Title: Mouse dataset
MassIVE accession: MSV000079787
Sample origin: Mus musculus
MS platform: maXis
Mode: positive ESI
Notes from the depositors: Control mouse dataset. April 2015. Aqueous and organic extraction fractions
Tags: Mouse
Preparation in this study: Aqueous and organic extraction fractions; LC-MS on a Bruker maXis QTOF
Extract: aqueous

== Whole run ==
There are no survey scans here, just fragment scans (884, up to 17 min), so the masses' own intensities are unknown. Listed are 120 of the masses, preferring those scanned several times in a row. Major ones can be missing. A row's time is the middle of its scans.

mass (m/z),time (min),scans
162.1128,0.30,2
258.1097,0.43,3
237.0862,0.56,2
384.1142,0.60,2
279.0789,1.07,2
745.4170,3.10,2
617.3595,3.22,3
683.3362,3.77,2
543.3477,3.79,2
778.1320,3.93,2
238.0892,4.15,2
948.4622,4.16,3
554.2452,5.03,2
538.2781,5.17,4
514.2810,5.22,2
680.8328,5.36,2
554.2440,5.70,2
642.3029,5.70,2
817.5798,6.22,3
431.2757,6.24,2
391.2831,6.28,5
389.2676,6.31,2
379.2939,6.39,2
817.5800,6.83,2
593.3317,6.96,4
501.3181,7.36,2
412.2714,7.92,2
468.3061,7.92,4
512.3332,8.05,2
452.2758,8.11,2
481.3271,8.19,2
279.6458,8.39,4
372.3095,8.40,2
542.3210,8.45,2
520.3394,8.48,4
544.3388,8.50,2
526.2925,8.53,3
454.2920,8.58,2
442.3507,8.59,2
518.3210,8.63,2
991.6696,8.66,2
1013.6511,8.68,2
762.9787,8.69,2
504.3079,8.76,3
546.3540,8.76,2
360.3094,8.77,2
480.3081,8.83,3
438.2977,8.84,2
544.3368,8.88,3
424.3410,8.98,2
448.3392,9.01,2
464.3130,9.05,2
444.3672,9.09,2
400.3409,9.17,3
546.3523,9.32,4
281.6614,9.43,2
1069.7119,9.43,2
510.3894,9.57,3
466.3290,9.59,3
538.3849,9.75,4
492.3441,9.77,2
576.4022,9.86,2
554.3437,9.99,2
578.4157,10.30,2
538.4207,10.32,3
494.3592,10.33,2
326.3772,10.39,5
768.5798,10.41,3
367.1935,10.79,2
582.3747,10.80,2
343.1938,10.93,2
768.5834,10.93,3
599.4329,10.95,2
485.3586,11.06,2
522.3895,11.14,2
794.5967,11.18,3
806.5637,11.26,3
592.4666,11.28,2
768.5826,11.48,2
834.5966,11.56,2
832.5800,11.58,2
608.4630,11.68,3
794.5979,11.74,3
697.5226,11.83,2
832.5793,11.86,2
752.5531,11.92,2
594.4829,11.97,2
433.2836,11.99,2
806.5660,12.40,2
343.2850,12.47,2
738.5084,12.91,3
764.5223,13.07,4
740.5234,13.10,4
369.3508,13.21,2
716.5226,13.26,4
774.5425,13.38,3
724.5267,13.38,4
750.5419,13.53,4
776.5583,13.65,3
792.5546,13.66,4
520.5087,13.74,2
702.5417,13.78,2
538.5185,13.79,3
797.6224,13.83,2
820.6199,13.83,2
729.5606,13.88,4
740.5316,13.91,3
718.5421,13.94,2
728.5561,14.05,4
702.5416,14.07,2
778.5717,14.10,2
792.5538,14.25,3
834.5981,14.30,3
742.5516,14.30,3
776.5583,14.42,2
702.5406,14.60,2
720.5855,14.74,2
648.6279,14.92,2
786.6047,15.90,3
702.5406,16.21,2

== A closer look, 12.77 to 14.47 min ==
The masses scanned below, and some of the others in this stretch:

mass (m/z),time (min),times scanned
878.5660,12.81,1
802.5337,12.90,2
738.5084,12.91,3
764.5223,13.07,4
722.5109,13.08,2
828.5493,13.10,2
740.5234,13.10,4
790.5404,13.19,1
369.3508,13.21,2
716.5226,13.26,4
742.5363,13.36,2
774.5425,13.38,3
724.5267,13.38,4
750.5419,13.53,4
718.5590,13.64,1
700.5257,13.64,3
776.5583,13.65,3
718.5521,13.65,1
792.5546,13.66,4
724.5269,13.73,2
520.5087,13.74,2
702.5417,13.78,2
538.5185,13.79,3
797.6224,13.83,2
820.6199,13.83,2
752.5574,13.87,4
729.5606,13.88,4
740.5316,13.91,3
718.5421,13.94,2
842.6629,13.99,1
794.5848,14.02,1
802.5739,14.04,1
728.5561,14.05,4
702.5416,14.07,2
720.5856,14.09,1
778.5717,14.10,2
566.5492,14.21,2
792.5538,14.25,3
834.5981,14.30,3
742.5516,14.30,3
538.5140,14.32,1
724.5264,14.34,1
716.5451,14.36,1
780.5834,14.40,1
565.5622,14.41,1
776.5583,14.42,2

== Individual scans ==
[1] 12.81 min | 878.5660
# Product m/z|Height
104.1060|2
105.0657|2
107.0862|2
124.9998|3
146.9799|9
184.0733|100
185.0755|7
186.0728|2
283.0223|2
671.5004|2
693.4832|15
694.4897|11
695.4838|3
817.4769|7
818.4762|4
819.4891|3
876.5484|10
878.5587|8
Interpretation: Lipid PC 44:12 (C52H80NO8P, [M+H]+); chains and positions are not fixed. Confidence 0.93.

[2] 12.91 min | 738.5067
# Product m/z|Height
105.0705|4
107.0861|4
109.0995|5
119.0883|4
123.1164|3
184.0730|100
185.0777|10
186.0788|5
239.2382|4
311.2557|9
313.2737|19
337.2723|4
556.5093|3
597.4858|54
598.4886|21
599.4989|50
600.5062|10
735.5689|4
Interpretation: The ion is C41H73NO8P+. Confidence 0.99.
Annotated peaks: 311.2557 C19H35O3+ | 313.2737 C19H37O3+ | 337.2723 C21H37O3+ | 597.4858 C39H65O4+ (loss of C2H8NO4P) | 599.4989 C39H67O4+ (loss of C2H6NO4P)

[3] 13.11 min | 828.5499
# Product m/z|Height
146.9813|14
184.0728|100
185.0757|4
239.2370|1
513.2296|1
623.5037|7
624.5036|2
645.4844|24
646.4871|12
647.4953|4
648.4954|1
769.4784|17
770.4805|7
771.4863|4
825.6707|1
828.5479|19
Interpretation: Ion formula probably C46H80NNaO8P+. Confidence 0.89. Likely class: Glycerophospholipids.
Annotated peaks: 146.9813 C2H5NaO4P+ | 769.4784 C43H71NaO8P+ (loss of C3H9N) | 828.5479 C46H80NNaO8P+ precursor

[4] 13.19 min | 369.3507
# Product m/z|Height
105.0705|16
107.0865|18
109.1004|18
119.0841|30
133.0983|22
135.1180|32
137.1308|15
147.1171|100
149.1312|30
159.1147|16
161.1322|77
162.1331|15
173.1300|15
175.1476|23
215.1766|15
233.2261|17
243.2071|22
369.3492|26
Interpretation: The ion is C27H45+. Confidence 1.00.
Structure candidates, most likely first: 0.20 Cholesterol, CC(C)CCCC(C)C1CCC2C3CC=C4CC(O)CCC4(C)C3CCC12C as [M+H-H2O]+ | 0.10 5-beta-cholestan-3-beta,6-beta-diol, CC(C)CCCC(C)C1CCC2C3CC(O)C4CC(O)CCC4(C)C3CCC12C as [M+H-2H2O]+ | 0.09 CCCCCCC(C)C1CCC2C3CC=C4CC(O)CCC4(C)C3CCC12C as [M+H-H2O]+ | 0.08 CC(C)CCCC(C)C1CCC2C3CCC4CC(O)CC(O)C4(C)C3CCC12C as [M+H-2H2O]+ | 0.07 5alpha-Hydroxycholesterol, CC(C)CCCC(C)C1CCC2C3CCC4(O)CC(O)CCC4(C)C3CCC12C as [M+H-2H2O]+ | 0.46 something else
Annotated peaks: 105.0705 C8H9+ | 109.1004 C8H13+ | 119.0841 C9H11+ | 147.1171 C11H15+ | 149.1312 C11H17+ | 161.1322 C12H17+ | 175.1476 C13H19+ (loss of C14H26) | 233.2261 C17H29+ (loss of C10H16) | 369.3492 C27H45+ precursor

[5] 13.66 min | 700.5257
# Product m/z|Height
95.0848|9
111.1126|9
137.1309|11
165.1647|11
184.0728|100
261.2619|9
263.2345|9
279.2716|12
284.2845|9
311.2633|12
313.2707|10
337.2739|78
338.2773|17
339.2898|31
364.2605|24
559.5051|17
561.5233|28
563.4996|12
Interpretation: Ion formula probably C39H75NO7P+. Confidence 0.80. Likely class: Glycerophospholipids.
Annotated peaks: 95.0848 C7H11+ | 263.2345 C18H31O+ | 313.2707 C19H37O3+ | 337.2739 C21H37O3+ | 339.2898 C21H39O3+ | 559.5051 C37H67O3+ (loss of C2H8NO4P) | 561.5233 C37H69O3+ (loss of C2H6NO4P) | 563.4996 C36H67O4+ (loss of C3H8NO3P)

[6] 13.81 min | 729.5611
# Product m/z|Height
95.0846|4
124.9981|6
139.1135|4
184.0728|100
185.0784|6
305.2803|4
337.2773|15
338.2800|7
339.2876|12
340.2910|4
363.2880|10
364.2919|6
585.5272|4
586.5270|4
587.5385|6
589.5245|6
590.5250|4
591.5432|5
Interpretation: Ion formula probably C41H79NO7P+. The selected precursor is its M+1 isotope peak. Confidence 0.63.

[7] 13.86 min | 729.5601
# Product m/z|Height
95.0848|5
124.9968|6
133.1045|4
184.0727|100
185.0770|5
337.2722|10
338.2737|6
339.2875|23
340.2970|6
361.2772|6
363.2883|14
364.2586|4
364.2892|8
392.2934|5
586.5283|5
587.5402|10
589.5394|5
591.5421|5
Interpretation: Tentatively the lipid PE O-36:3 (C41H78NO7P, [M+H]+). The selected precursor is its M+1 isotope peak. Confidence 0.69.

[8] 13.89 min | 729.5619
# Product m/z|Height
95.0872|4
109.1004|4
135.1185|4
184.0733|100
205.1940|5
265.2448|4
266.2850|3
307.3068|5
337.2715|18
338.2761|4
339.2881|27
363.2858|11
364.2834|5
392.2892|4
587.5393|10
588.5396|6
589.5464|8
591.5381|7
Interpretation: The ion is C41H79NO7P+. The selected precursor is its M+1 isotope peak. Confidence 0.92.

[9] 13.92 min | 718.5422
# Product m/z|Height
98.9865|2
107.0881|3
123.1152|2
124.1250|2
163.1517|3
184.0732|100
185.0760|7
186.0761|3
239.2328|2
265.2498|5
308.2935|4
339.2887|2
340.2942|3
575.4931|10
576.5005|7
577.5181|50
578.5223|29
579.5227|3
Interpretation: The ion is C39H77NO8P+. Confidence 1.00. Likely class: Glycerophospholipids.
Annotated peaks: 308.2935 C20H38NO+ | 577.5181 C37H69O4+ (loss of C2H8NO4P) | 578.5223 C33H73NO4P+ (loss of C6H4O4)

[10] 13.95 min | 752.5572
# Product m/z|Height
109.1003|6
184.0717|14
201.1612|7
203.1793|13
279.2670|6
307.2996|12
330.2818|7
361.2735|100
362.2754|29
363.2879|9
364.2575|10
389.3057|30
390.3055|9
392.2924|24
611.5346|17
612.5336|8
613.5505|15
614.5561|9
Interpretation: The ion is C43H79NO7P+. Confidence 0.99. Likely class: Glycerophospholipids.
Annotated peaks: 109.1003 C8H13+ | 203.1793 C15H23+ | 279.2670 C19H35O+ | 307.2996 C21H39O+ | 361.2735 C23H37O3+ | 363.2879 C23H39O3+ | 364.2575 C18H39NO4P+ | 389.3057 C25H41O3+ | 611.5346 C41H71O3+ (loss of C2H8NO4P) | 612.5336 C40H70NO3+ (loss of C3H9O4P) | 613.5505 C41H73O3+ (loss of C2H6NO4P)

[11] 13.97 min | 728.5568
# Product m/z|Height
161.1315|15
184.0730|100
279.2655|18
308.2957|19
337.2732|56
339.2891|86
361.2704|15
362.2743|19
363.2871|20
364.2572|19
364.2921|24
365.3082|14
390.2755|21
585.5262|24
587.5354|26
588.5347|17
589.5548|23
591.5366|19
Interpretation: Ion formula probably C41H79NO7P+. Confidence 0.76. Likely class: Glycerophospholipids.
Annotated peaks: 161.1315 C12H17+ | 279.2655 C19H35O+ | 308.2957 C20H38NO+ | 337.2732 C21H37O3+ | 339.2891 C21H39O3+ | 361.2704 C23H37O3+ | 363.2871 C23H39O3+ | 365.3082 C26H39N+• | 585.5262 C39H69O3+ | 587.5354 C39H71O3+ (loss of C2H8NO4P) | 588.5347 C38H70NO3+ (loss of C3H9O4P) | 589.5548 C39H73O3+ (loss of C2H6NO4P) | 591.5366 C38H71O4+ (loss of C3H8NO3P)

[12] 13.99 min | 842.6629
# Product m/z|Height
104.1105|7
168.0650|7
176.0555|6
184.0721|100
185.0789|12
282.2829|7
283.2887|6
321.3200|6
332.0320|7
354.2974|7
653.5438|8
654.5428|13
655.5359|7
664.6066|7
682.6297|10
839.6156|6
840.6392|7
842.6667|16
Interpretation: [M+H]+ of PC 40:2, C48H92NO8P (rule-based lipid annotation). Only the total of carbons and double bonds is known.
Annotated peaks: 168.0650 C8H10NO3+ | 176.0555 C6H10NO5+ | 354.2974 C21H40NO3+ | 653.5438 C36H78O7P+ (loss of C12H15NO) | 654.5428 C35H77NO7P+ (loss of C13H16O) | 682.6297 C42H84NO5+ (loss of C6H9O3P) | 842.6667 C48H93NO8P+ precursor

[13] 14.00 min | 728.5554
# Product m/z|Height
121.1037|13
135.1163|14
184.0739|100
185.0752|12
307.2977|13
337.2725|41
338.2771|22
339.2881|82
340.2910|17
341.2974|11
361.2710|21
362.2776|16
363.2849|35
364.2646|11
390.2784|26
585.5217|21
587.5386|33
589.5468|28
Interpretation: The ion is C41H79NO7P+. Confidence 0.98. Likely class: Glycerophospholipids.
Annotated peaks: 135.1163 C10H15+ | 307.2977 C21H39O+ | 337.2725 C21H37O3+ | 339.2881 C21H39O3+ | 361.2710 C23H37O3+ | 364.2646 C25H34NO+ | 585.5217 C39H69O3+ | 587.5386 C39H71O3+ (loss of C2H8NO4P)

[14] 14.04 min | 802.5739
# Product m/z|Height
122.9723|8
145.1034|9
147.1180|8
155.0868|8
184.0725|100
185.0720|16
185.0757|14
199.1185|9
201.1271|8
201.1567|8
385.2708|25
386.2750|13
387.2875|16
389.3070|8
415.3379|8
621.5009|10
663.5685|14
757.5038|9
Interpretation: Ion formula probably C47H81NO7P+. Confidence 0.59. Likely class: Glycerophospholipids.
Annotated peaks: 201.1271 C14H17O+ | 387.2875 C25H39O3+ | 663.5685 C45H75O3+ (loss of C2H6NO4P)

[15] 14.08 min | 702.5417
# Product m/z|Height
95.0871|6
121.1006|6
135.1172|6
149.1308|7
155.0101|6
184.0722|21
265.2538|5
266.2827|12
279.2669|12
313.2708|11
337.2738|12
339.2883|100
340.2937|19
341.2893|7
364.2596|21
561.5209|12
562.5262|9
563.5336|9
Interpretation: The ion is C39H77NO7P+. Confidence 1.00. Likely class: Glycerophospholipids.
Annotated peaks: 121.1006 C9H13+ | 135.1172 C10H15+ | 155.0101 C3H8O5P+ | 265.2538 C18H33O+ | 266.2827 C18H36N+ | 279.2669 C19H35O+ | 313.2708 C19H37O3+ | 337.2738 C21H37O3+ | 339.2883 C21H39O3+ | 364.2596 C18H39NO4P+ | 561.5209 C37H69O3+ (loss of C2H8NO4P)

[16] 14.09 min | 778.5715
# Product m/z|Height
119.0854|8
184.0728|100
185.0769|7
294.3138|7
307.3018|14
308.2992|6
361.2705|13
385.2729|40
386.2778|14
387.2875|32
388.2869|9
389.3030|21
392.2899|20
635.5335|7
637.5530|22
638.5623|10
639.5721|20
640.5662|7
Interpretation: The ion is C45H81NO7P+. Confidence 0.99. Likely class: Glycerophospholipids.
Annotated peaks: 119.0854 C9H11+ | 294.3138 C20H40N+ | 361.2705 C23H37O3+ | 387.2875 C25H39O3+ | 389.3030 C25H41O3+ | 392.2899 C20H43NO4P+ | 637.5530 C43H73O3+ (loss of C2H8NO4P) | 638.5623 C39H77NO3P+ (loss of C6H4O4) | 639.5721 C43H75O3+ (loss of C2H6NO4P) | 640.5662 C42H74NO3+ (loss of C3H7O4P)

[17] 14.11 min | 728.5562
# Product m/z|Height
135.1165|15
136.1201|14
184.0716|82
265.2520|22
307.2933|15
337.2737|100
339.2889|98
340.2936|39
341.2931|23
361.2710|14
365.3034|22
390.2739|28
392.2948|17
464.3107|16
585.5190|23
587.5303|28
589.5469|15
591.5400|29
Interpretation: The ion is C41H79NO7P+. Confidence 0.98. Likely class: Glycerophospholipids.
Annotated peaks: 135.1165 C10H15+ | 265.2520 C18H33O+ | 337.2737 C21H37O3+ | 339.2889 C21H39O3+ | 361.2710 C23H37O3+ | 365.3034 C23H41O3+ | 390.2739 C20H41NO4P+ | 392.2948 C27H38NO+ | 464.3107 C23H47NO6P+ | 585.5190 C39H69O3+

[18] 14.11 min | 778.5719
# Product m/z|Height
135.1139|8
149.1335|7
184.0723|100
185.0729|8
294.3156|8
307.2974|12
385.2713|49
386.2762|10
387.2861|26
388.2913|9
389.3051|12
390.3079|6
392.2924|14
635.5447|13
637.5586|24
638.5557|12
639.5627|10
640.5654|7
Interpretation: The ion is C45H81NO7P+. Confidence 0.98. Likely class: Glycerophospholipids.
Annotated peaks: 294.3156 C20H40N+ | 307.2974 C21H39O+ | 387.2861 C25H39O3+ | 389.3051 C25H41O3+ | 640.5654 C42H74NO3+ (loss of C3H7O4P)

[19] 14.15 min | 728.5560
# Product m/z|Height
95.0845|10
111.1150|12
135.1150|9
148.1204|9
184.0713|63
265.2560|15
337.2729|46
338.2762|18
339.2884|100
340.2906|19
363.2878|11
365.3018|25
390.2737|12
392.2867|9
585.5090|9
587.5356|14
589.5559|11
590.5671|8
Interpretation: The ion is C41H79NO7P+. Confidence 0.98. Likely class: Glycerophospholipids.
Annotated peaks: 95.0845 C7H11+ | 337.2729 C21H37O3+ | 339.2884 C21H39O3+ | 363.2878 C23H39O3+ | 365.3018 C23H41O3+ | 390.2737 C20H41NO4P+ | 587.5356 C39H71O3+ (loss of C2H8NO4P) | 589.5559 C39H73O3+ (loss of C2H6NO4P)

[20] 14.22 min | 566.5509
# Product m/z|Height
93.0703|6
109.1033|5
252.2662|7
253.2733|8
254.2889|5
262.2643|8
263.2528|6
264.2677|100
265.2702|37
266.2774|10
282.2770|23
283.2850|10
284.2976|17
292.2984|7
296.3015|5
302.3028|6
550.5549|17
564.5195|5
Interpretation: The fragments point to ceramide: Cer 18:1;O2/18:0, C36H71NO3, [M+H]+. Double-bond positions are not determined.
Annotated peaks: 93.0703 C7H9+ | 252.2662 C17H34N+ | 264.2677 C18H34N+ | 282.2770 C18H36NO+ | 292.2984 C20H38N+ | 302.3028 C18H40NO2+

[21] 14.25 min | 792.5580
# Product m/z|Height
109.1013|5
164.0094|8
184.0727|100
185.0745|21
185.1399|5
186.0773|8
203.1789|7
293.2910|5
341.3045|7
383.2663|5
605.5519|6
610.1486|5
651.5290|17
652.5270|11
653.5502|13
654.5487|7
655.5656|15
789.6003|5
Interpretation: Likely formula C45H78NO8P ([M+H]+, ion C45H79NO8P+). Confidence 0.80. Likely class: Glycerophospholipids. A better scan would help confirm this.
Annotated peaks: 109.1013 C8H13+ | 164.0094 C4H7NO4P+ | 203.1789 C15H23+ | 341.3045 C21H41O3+ | 653.5502 C43H73O4+ (loss of C2H6NO4P) | 655.5656 C43H75O4+ (loss of C2H4NO4P)

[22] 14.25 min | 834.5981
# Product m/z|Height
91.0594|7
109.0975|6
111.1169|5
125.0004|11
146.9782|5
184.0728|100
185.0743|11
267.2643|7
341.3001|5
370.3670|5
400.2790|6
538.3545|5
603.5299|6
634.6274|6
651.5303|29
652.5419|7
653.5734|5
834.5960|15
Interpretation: Likely formula C48H84NO8P ([M+H]+, ion C48H85NO8P+). Confidence 0.97. Likely class: Glycerophospholipids.
Annotated peaks: 111.1169 C8H15+ | 125.0004 C2H6O4P+ | 370.3670 C23H48NO2+ | 400.2790 C18H43NO6P+ | 603.5299 C39H71O4+ | 634.6274 C45H80N+ (loss of C3H5O8P) | 834.5960 C48H85NO8P+ precursor

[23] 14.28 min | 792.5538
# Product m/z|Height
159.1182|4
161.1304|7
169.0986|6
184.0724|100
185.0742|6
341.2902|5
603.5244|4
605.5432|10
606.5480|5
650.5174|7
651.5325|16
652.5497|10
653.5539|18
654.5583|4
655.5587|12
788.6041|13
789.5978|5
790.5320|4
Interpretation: Ion formula probably C45H79NO8P+. Confidence 0.89. Likely class: Glycerophospholipids.
Annotated peaks: 169.0986 C6H18O3P+ | 651.5325 C43H71O4+ (loss of C2H8NO4P)

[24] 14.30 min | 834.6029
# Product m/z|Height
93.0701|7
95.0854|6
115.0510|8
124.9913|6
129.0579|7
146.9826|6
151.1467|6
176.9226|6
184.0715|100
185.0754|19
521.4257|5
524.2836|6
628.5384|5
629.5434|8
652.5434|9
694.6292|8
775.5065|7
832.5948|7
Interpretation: Likely formula C48H84NO8P ([M+H]+, ion C48H85NO8P+). A better scan would help confirm this. Confidence 0.89.
Annotated peaks: 93.0701 C7H9+ | 95.0854 C7H11+ | 151.1467 C11H19+ | 628.5384 C37H75NO4P+

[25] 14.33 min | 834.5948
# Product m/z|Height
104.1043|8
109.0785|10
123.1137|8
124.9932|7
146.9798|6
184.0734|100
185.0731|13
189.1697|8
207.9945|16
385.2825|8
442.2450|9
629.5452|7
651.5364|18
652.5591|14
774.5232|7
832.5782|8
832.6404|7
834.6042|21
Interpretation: Likely the lipid PC 40:6 (C48H84NO8P, [M+H]+). Confidence 0.76.
Annotated peaks: 629.5452 C41H73O4+ | 834.6042 C48H85NO8P+ precursor

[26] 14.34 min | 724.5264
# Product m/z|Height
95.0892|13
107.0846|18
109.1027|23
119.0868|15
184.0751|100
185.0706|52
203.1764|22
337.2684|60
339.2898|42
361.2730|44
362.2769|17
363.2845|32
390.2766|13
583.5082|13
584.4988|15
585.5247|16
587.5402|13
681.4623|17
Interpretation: Ion formula probably C41H75NO7P+.

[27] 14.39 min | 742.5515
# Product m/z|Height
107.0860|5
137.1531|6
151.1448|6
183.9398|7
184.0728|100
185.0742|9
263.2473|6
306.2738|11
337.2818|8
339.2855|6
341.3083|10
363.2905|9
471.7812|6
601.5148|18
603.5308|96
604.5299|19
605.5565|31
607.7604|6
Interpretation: Small ions: 107.0860 C8H11+. No formula scored well. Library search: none.

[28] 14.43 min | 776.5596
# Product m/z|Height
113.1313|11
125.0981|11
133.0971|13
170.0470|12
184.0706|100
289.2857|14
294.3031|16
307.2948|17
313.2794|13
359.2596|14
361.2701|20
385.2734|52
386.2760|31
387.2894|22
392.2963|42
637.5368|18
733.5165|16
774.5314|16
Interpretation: Ion formula probably C45H79NO7P+. A better scan would help confirm this.

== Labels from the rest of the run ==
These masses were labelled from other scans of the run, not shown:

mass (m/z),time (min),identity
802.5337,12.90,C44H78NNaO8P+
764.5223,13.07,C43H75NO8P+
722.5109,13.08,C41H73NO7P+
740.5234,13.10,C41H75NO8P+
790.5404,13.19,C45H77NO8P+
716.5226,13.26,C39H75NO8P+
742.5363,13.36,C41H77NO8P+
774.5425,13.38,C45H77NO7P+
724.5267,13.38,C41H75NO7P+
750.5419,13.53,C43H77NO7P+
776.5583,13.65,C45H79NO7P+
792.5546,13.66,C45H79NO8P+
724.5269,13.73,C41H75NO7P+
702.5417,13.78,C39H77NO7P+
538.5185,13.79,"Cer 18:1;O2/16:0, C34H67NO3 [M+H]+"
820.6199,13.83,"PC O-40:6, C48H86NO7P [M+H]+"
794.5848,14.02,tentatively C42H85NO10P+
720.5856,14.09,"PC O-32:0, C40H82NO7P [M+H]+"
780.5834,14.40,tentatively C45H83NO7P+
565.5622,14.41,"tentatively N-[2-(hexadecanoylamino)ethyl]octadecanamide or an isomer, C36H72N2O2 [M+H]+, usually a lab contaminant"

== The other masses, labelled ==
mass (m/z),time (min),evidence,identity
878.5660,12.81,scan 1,"PC 44:12, C52H80NO8P [M+H]+"
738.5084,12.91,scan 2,C41H73NO8P+
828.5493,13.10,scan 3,tentatively C46H80NNaO8P+
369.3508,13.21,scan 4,C27H45+
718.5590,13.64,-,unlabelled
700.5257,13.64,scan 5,tentatively C39H75NO7P+
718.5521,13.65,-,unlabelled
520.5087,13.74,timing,probably [M+H-H2O]+ of the molecule that gives 538.5185 (Cer 18:1;O2/16:0)
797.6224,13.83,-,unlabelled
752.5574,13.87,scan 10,C43H79NO7P+
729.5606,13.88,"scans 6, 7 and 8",perhaps an isotope peak of C41H79NO7P+
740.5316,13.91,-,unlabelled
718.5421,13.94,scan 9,C39H77NO8P+
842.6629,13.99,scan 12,"PC 40:2, C48H92NO8P [M+H]+"
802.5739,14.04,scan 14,tentatively C47H81NO7P+
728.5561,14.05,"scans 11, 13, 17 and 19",tentatively C41H79NO7P+
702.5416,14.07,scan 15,C39H77NO7P+
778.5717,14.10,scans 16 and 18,C45H81NO7P+
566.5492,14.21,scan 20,"Cer 18:1;O2/18:0, C36H71NO3 [M+H]+"
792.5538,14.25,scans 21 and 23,probably C45H78NO8P [M+H]+
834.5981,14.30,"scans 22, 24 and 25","likely PC 40:6, C48H84NO8P [M+H]+"
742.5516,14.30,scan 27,unlabelled
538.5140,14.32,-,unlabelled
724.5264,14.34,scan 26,tentatively C41H75NO7P+
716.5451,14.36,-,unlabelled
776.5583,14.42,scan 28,tentatively C45H79NO7P+

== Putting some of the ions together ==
- At 13.79 min, 2 masses probably come from one molecule, Cer 18:1;O2/16:0 (C34H67NO3): 538.5185 [M+H]+ and 520.5087 [M+H-H2O]+.